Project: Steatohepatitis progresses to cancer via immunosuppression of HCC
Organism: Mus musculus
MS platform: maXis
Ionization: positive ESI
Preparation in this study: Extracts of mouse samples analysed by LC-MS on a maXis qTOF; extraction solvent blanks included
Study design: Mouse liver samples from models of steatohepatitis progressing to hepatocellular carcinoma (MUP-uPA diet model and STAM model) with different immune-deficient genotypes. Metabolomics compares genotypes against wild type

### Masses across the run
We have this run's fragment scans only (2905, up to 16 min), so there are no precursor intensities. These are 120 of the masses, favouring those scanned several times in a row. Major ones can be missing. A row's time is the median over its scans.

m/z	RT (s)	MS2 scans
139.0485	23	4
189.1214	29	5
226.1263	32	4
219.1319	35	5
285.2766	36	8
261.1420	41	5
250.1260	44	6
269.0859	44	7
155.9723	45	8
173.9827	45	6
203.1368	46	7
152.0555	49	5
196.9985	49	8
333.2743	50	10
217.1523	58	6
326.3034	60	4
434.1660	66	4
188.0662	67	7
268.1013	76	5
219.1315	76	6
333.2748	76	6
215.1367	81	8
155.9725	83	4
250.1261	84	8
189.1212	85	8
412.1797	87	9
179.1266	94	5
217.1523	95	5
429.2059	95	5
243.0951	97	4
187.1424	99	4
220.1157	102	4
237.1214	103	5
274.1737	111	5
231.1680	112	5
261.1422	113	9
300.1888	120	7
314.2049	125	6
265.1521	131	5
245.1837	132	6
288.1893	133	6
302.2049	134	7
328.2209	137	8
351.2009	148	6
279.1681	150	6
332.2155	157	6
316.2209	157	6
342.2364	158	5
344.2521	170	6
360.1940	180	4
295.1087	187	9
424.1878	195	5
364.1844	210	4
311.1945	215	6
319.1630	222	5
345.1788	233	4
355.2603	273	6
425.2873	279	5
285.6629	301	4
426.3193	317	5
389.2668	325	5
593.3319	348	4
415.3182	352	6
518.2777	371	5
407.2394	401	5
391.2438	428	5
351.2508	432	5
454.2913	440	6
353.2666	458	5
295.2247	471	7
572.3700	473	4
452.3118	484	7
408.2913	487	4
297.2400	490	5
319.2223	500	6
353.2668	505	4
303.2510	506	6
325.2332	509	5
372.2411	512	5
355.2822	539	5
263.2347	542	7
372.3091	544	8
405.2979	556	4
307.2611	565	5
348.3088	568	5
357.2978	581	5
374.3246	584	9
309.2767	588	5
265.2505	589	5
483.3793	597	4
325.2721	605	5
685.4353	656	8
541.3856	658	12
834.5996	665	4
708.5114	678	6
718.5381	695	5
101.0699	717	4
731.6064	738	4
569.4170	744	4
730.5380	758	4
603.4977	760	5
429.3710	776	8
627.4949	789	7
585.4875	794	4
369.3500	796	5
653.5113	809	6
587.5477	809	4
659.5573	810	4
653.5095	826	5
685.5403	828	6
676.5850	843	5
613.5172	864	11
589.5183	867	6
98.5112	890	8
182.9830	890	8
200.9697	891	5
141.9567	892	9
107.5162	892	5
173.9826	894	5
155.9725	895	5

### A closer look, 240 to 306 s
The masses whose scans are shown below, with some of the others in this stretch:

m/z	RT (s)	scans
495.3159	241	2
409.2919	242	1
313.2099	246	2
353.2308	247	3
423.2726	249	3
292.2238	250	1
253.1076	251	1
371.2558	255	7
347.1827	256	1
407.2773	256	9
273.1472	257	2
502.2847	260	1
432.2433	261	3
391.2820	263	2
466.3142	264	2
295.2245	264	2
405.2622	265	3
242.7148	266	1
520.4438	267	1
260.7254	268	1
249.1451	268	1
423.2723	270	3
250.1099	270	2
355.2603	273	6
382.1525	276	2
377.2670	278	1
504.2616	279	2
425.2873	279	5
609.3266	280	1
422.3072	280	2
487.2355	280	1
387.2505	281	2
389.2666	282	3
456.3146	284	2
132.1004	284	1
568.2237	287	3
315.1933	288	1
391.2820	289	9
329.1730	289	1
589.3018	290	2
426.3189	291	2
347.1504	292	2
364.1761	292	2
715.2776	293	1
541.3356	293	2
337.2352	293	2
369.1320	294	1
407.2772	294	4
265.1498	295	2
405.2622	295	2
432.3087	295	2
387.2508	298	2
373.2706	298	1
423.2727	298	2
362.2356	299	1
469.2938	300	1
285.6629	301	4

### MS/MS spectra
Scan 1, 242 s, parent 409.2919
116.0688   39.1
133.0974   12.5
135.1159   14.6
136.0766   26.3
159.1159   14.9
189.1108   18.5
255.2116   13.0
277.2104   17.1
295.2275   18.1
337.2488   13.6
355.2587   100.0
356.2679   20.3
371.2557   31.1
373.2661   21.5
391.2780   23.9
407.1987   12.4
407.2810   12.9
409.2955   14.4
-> Ion formula C24H41O5+; adduct and structure open.
Candidates for C24H40O5 [M+H]+, with the chance of each: 7% Muricholic acid, CC(CCC(=O)O)C1CCC2C3C(O)C(O)C4CC(O)CCC4(C)C3CCC12C | 3% 1,3,12-Trihydroxycholan-24-oic acid, CC(CCC(=O)O)C1CCC2C3CCC4CC(O)CC(O)C4(C)C3CC(O)C12C | 90% none of these
Peaks: m/z 135.1159 C10H15+ | m/z 159.1159 C12H15+ | m/z 189.1108 C9H17O4+ | m/z 337.2488 C24H33O+ | m/z 355.2587 C24H35O2+ | m/z 391.2780 C24H39O4+ | m/z 409.2955 precursor

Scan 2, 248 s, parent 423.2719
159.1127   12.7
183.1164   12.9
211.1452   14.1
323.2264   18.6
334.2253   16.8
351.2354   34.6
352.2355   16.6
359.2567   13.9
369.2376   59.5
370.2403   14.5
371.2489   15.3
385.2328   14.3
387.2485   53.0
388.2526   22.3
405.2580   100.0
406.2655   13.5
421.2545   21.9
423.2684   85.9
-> Ion formula C24H39O6+; adduct and structure open.
Peaks: m/z 183.1164 C14H15+ | m/z 211.1452 C16H19+ | m/z 359.2567 C23H35O3+ | m/z 369.2376 C24H33O3+ | m/z 387.2485 C24H35O4+ | m/z 405.2580 C24H37O5+ | m/z 423.2684 precursor

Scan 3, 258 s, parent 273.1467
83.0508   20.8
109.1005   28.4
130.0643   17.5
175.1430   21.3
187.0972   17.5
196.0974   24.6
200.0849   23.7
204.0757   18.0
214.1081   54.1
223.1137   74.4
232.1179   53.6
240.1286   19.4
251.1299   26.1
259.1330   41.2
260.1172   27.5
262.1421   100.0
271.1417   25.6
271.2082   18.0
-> By mass alone: 109.1005 C8H13+.

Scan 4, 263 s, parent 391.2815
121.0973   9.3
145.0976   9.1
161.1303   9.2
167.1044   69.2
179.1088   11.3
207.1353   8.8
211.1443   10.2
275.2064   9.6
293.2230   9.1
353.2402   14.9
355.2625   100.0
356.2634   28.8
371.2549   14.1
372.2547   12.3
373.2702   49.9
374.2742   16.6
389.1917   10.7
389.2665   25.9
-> Ion formula C24H39O4+; adduct and structure open.
Peaks: m/z 161.1303 C12H17+ | m/z 167.1044 C10H15O2+ | m/z 207.1353 C13H19O2+ | m/z 211.1443 C16H19+ | m/z 293.2230 C22H29+ | m/z 355.2625 C24H35O2+ | m/z 373.2702 C24H37O3+

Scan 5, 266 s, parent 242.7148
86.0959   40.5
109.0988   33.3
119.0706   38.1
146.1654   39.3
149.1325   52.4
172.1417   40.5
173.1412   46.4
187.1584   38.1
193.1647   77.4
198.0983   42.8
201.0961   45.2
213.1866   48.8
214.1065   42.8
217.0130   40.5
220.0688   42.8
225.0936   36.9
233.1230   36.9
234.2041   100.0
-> Unknown.

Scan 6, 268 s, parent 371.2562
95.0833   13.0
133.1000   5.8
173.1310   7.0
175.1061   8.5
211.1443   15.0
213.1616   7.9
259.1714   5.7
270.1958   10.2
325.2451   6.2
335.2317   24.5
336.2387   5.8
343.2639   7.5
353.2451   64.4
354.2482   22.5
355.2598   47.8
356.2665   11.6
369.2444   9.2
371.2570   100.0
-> Ion formula C24H35O3+; adduct and structure open. May be an in-source fragment.
Peaks: m/z 95.0833 C7H11+ | m/z 133.1000 C10H13+ | m/z 173.1310 C13H17+ | m/z 211.1443 C16H19+ | m/z 213.1616 C16H21+ | m/z 335.2317 C24H31O+ | m/z 353.2451 C24H33O2+ | m/z 371.2570 precursor

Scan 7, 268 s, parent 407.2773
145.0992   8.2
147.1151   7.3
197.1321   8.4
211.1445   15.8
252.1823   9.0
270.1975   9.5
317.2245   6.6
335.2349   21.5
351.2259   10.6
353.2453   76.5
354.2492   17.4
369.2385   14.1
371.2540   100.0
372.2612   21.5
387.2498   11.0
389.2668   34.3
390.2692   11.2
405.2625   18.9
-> Ion formula C24H39O5+; adduct and structure open.
Peaks: m/z 145.0992 C11H13+ | m/z 147.1151 C11H15+ | m/z 197.1321 C15H17+ | m/z 211.1445 C16H19+ | m/z 317.2245 C24H29+ | m/z 335.2349 C24H31O+ | m/z 353.2453 C24H33O2+ | m/z 371.2540 C24H35O3+ | m/z 389.2668 C24H37O4+

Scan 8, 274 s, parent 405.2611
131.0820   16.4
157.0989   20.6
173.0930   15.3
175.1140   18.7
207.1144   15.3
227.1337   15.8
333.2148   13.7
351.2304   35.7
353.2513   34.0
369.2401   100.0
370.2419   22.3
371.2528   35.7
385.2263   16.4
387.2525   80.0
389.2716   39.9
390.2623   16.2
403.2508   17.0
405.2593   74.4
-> Ion formula C24H37O5+; adduct and structure open. Likely class: Steroids and steroid derivatives. May be an in-source fragment.
Peaks: m/z 157.0989 C12H13+ | m/z 173.0930 C12H13O+ | m/z 207.1144 C16H15+ | m/z 333.2148 C24H29O+ | m/z 351.2304 C24H31O2+ | m/z 369.2401 C24H33O3+ | m/z 387.2525 C24H35O4+ | m/z 405.2593 precursor

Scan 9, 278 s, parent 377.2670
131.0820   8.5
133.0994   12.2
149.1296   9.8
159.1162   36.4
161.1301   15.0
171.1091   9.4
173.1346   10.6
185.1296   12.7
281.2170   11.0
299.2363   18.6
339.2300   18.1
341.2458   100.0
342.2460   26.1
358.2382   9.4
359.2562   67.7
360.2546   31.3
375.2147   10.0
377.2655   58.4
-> Ion formula C23H37O4+; adduct and structure open.
Peaks: m/z 133.0994 C10H13+ | m/z 149.1296 C11H17+ | m/z 159.1162 C12H15+ | m/z 161.1301 C12H17+ | m/z 185.1296 C14H17+ | m/z 299.2363 C21H31O+ | m/z 341.2458 C23H33O2+ | m/z 359.2562 C23H35O3+ | m/z 377.2655 precursor

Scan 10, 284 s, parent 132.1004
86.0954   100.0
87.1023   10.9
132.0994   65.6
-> Likely formula C6H13NO2 ([M+H]+, ion C6H14NO2+).
Candidates for C6H13NO2 [M+H]+, with the chance of each: 28% Leucine, CC(C)CC(N)C(=O)O | 8% Isoleucine, CCC(C)C(N)C(=O)O | 64% none of these
Peaks: m/z 86.0954 C5H12N+ | m/z 132.0994 precursor

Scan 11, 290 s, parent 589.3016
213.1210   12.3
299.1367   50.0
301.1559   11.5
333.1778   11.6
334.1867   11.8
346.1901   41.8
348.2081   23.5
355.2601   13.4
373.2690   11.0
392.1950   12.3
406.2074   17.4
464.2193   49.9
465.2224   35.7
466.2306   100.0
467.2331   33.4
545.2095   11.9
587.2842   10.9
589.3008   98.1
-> Likely formula C33H40N4O6 ([M+H]+, ion C33H41N4O6+).
Candidates for C33H40N4O6 [M+H]+, with the chance of each: 12% CC=C1C(=CC2=NC(=Cc3[nH]c(CC4NC(=O)C(CC)=C4C)c(C)c3CCC(=O)O)C(CCC(=O)O)=C2C)NC(=O)C1C (in silico) | 88% none of these
Peaks: m/z 213.1210 C10H17N2O3+ | m/z 299.1367 C17H19N2O3+ | m/z 301.1559 C22H21O+ | m/z 333.1778 C18H25N2O4+ | m/z 334.1867 C21H24N3O+ | m/z 346.1901 C22H24N3O+ | m/z 348.2081 C15H30N3O6+ | m/z 355.2601 C24H35O2+ | m/z 406.2074 C24H28N3O3+ | m/z 464.2193 C31H30NO3+ | m/z 465.2224 C28H33O6+ | m/z 589.3008 precursor

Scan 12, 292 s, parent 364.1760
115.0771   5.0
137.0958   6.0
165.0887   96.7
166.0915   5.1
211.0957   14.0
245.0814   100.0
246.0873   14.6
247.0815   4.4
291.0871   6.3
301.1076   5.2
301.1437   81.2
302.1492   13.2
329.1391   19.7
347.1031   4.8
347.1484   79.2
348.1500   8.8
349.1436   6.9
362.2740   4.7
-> Likely formula C16H26O6S ([M+NH4]+, ion C16H30NO6S+).
Peaks: m/z 137.0958 C9H13O+ | m/z 165.0887 C10H13O2+ | m/z 245.0814 C11H17O4S+ | m/z 291.0871 C12H19O6S+ | m/z 301.1076 C14H21O5S+ | m/z 301.1437 C15H25O4S+ | m/z 329.1391 C16H25O5S+ | m/z 347.1484 C16H27O6S+

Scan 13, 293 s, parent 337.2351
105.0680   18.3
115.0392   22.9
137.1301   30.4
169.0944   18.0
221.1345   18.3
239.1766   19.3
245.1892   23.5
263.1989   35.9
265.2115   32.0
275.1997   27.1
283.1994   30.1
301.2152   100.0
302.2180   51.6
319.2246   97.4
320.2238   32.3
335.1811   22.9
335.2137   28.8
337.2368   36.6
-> Likely formula C20H32O4 ([M+H]+, ion C20H33O4+).
Peaks: m/z 105.0680 C8H9+ | m/z 115.0392 C5H7O3+ | m/z 137.1301 C10H17+ | m/z 239.1766 C18H23+ | m/z 245.1892 C17H25O+ | m/z 263.1989 C17H27O2+ | m/z 265.2115 C17H29O2+ | m/z 275.1997 C18H27O2+ | m/z 301.2152 C20H29O2+ | m/z 319.2246 C20H31O3+ | m/z 337.2368 precursor

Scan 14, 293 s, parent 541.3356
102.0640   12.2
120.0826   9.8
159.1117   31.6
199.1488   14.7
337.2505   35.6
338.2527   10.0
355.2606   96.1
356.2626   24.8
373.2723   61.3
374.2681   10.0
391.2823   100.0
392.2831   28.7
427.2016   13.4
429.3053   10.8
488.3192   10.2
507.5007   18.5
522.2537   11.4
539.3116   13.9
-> Best ion formula, uncertain: C29H49O9+. Much of the strong signal is not assigned to this ion.

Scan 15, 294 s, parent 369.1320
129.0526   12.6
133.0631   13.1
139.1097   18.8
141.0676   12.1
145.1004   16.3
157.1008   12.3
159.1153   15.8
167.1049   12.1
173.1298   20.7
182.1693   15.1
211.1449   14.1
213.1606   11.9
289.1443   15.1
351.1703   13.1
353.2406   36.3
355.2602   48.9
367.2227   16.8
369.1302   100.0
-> Elutes with scan 12, and the two masses fit one molecule, C16H26O6S, as [M+NH4]+ there and [M+Na]+ here. The ion is then C16H26NaO6S+.

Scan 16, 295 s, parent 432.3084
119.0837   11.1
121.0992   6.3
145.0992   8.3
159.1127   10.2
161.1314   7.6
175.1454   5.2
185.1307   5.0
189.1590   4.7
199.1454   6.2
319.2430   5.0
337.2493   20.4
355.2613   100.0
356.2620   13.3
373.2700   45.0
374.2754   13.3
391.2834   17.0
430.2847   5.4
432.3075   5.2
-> Ion formula C26H42NO4+; adduct and structure open. A better scan would help confirm this.
Peaks: m/z 119.0837 C9H11+ | m/z 121.0992 C9H13+ | m/z 145.0992 C11H13+ | m/z 161.1314 C12H17+ | m/z 175.1454 C13H19+ | m/z 185.1307 C14H17+ | m/z 199.1454 C15H19+ | m/z 337.2493 C24H33O+ | m/z 355.2613 C24H35O2+ | m/z 373.2700 C24H37O3+ | m/z 391.2834 C24H39O4+ | m/z 432.3075 precursor

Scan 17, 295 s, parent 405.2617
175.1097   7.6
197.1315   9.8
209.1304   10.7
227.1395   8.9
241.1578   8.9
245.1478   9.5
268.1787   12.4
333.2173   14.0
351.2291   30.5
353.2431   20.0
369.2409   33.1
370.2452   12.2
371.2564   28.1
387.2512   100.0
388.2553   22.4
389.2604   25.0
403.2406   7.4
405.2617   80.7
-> Ion formula C24H37O5+; adduct and structure open. Likely class: Steroids and steroid derivatives.
Peaks: m/z 175.1097 C12H15O+ | m/z 197.1315 C15H17+ | m/z 209.1304 C16H17+ | m/z 227.1395 C16H19O+ | m/z 241.1578 C17H21O+ | m/z 333.2173 C24H29O+ | m/z 351.2291 C24H31O2+ | m/z 369.2409 C24H33O3+ | m/z 387.2512 C24H35O4+ | m/z 405.2617 precursor

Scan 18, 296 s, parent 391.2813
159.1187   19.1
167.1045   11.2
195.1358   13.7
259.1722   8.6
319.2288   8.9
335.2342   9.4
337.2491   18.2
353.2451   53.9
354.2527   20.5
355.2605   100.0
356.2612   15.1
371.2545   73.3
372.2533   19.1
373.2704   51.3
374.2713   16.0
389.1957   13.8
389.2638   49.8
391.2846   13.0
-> Ion formula C24H39O4+; adduct and structure open.

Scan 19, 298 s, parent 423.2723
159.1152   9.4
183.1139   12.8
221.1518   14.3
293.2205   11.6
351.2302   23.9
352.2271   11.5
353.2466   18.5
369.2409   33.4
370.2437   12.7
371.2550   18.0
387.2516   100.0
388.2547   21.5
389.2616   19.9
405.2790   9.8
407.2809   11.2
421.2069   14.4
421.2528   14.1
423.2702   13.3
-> Likely formula C24H38O6 ([M+H]+, ion C24H39O6+).
Candidates for C24H38O6 [M+H]+, with the chance of each: 7% CC(CCC(=O)O)C1CCC2C3C(O)CC4CC(O)CCC4(C)C3C(=O)C(O)C12C | 7% CC(CCC(=O)O)C1CCC2C3C(=O)C(O)C4CC(O)CCC4(C)C3CC(O)C12C | 86% none of these
Peaks: m/z 159.1152 C12H15+ | m/z 183.1139 C14H15+ | m/z 221.1518 C14H21O2+ | m/z 351.2302 C24H31O2+ | m/z 369.2409 C24H33O3+ | m/z 387.2516 C24H35O4+ | m/z 423.2702 precursor

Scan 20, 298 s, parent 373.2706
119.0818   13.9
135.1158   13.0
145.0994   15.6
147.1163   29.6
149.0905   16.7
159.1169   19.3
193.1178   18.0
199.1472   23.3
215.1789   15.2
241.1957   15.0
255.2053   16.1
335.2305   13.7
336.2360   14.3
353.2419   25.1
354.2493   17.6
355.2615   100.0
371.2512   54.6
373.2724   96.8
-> Best ion formula, uncertain: C24H37O3+.
Peaks: m/z 135.1158 C10H15+ | m/z 145.0994 C11H13+ | m/z 147.1163 C11H15+ | m/z 159.1169 C12H15+ | m/z 199.1472 C15H19+ | m/z 215.1789 C16H23+ | m/z 355.2615 C24H35O2+ | m/z 373.2724 precursor

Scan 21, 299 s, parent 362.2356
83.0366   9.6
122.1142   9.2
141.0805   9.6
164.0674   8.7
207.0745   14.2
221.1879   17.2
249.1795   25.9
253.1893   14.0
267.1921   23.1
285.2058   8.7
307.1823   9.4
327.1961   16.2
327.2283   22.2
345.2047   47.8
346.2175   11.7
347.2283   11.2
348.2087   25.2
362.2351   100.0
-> Losses from the precursor: NH3 to 345.2047, H2O + NH3 to 327.1961.

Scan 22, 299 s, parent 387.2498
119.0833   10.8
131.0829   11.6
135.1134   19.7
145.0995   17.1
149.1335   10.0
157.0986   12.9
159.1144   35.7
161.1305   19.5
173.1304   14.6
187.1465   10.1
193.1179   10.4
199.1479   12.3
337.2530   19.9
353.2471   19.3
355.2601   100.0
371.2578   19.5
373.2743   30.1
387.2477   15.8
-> Appears at about the same time as scan 19, and together they fit one molecule, C24H38O6, as [M+H]+ there and [M+H-2H2O]+ here. So this ion is probably C24H35O4+.

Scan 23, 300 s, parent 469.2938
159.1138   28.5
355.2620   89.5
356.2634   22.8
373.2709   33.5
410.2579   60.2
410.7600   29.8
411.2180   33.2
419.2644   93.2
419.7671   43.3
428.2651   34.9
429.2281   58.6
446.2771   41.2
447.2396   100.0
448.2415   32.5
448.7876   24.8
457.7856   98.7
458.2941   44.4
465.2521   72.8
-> Best ion formula, uncertain: C29H41O5+. This ion alone may not settle the call. Much of the strong signal is not assigned to this ion.

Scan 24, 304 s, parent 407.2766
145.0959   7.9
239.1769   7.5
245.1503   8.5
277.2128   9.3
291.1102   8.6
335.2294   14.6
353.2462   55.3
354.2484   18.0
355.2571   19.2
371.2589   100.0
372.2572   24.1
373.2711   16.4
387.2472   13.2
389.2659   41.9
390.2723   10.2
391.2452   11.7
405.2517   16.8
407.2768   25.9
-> Ion formula C24H39O5+; adduct and structure open.

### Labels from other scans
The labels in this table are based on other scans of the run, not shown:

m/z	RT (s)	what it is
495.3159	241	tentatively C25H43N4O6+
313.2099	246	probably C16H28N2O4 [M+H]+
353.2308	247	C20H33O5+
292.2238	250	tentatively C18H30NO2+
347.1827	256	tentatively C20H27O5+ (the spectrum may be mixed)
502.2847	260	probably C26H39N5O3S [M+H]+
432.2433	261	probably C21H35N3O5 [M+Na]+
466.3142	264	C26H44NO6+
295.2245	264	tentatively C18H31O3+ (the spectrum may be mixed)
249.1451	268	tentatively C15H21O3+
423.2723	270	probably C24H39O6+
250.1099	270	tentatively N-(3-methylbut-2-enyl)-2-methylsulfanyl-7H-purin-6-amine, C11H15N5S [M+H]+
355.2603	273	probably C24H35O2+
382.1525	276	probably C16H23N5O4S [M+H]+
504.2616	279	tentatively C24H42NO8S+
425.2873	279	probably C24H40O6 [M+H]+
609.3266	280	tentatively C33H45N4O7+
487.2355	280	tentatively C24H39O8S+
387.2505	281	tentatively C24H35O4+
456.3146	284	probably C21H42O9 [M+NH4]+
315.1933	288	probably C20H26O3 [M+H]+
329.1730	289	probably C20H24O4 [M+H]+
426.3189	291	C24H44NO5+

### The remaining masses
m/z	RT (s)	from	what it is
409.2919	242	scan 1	C24H41O5+
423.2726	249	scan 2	C24H39O6+
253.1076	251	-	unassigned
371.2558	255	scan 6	C24H35O3+
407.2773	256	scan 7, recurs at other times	C24H39O5+ (perhaps background, or a peak's tail)
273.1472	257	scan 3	unassigned
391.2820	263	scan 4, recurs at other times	C24H39O4+ (perhaps background, or a peak's tail)
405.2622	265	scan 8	C24H37O5+
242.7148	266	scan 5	unassigned
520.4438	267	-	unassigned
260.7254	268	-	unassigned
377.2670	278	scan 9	C23H37O4+
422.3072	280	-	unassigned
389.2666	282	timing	probably [M+H-2H2O]+ of the molecule that gives 425.2873 (C24H40O6)
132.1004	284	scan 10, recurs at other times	probably C6H13NO2 [M+H]+ (perhaps background, or a peak's tail)
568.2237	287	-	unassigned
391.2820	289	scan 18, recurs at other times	probably C24H39O4+ (perhaps background, or a peak's tail)
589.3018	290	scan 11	probably C33H40N4O6 [M+H]+
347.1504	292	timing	probably [M+H]+ of the molecule that gives 364.1761 (C16H26O6S)
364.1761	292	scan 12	probably C16H26O6S [M+NH4]+
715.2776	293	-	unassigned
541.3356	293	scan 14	tentatively C29H49O9+ (the spectrum may be mixed)
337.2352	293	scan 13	probably C20H32O4 [M+H]+
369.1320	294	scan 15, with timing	probably [M+Na]+ of the molecule that gives 364.1761 (C16H26O6S)
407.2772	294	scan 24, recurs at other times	probably C24H39O5+ (perhaps background, or a peak's tail)
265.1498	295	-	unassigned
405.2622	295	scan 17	C24H37O5+
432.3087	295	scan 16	probably C26H42NO4+
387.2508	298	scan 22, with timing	probably [M+H-2H2O]+ of the molecule that gives 423.2727 (C24H38O6)
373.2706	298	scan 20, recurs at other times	tentatively C24H37O3+ (perhaps background, or a peak's tail)
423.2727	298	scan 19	probably C24H38O6 [M+H]+
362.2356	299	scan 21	unassigned
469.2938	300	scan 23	tentatively C29H41O5+ (the spectrum may be mixed)
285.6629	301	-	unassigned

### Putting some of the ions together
- At 279 s, 2 masses probably come from one molecule, C24H40O6: 425.2873 [M+H]+ and 389.2666 [M+H-2H2O]+.
- At 292 s, 3 masses probably come from one molecule, C16H26O6S: 364.1761 [M+NH4]+, 347.1504 [M+H]+ and 369.1320 [M+Na]+.
- At 298 s, 2 masses probably come from one molecule, C24H38O6: 423.2727 [M+H]+ and 387.2508 [M+H-2H2O]+.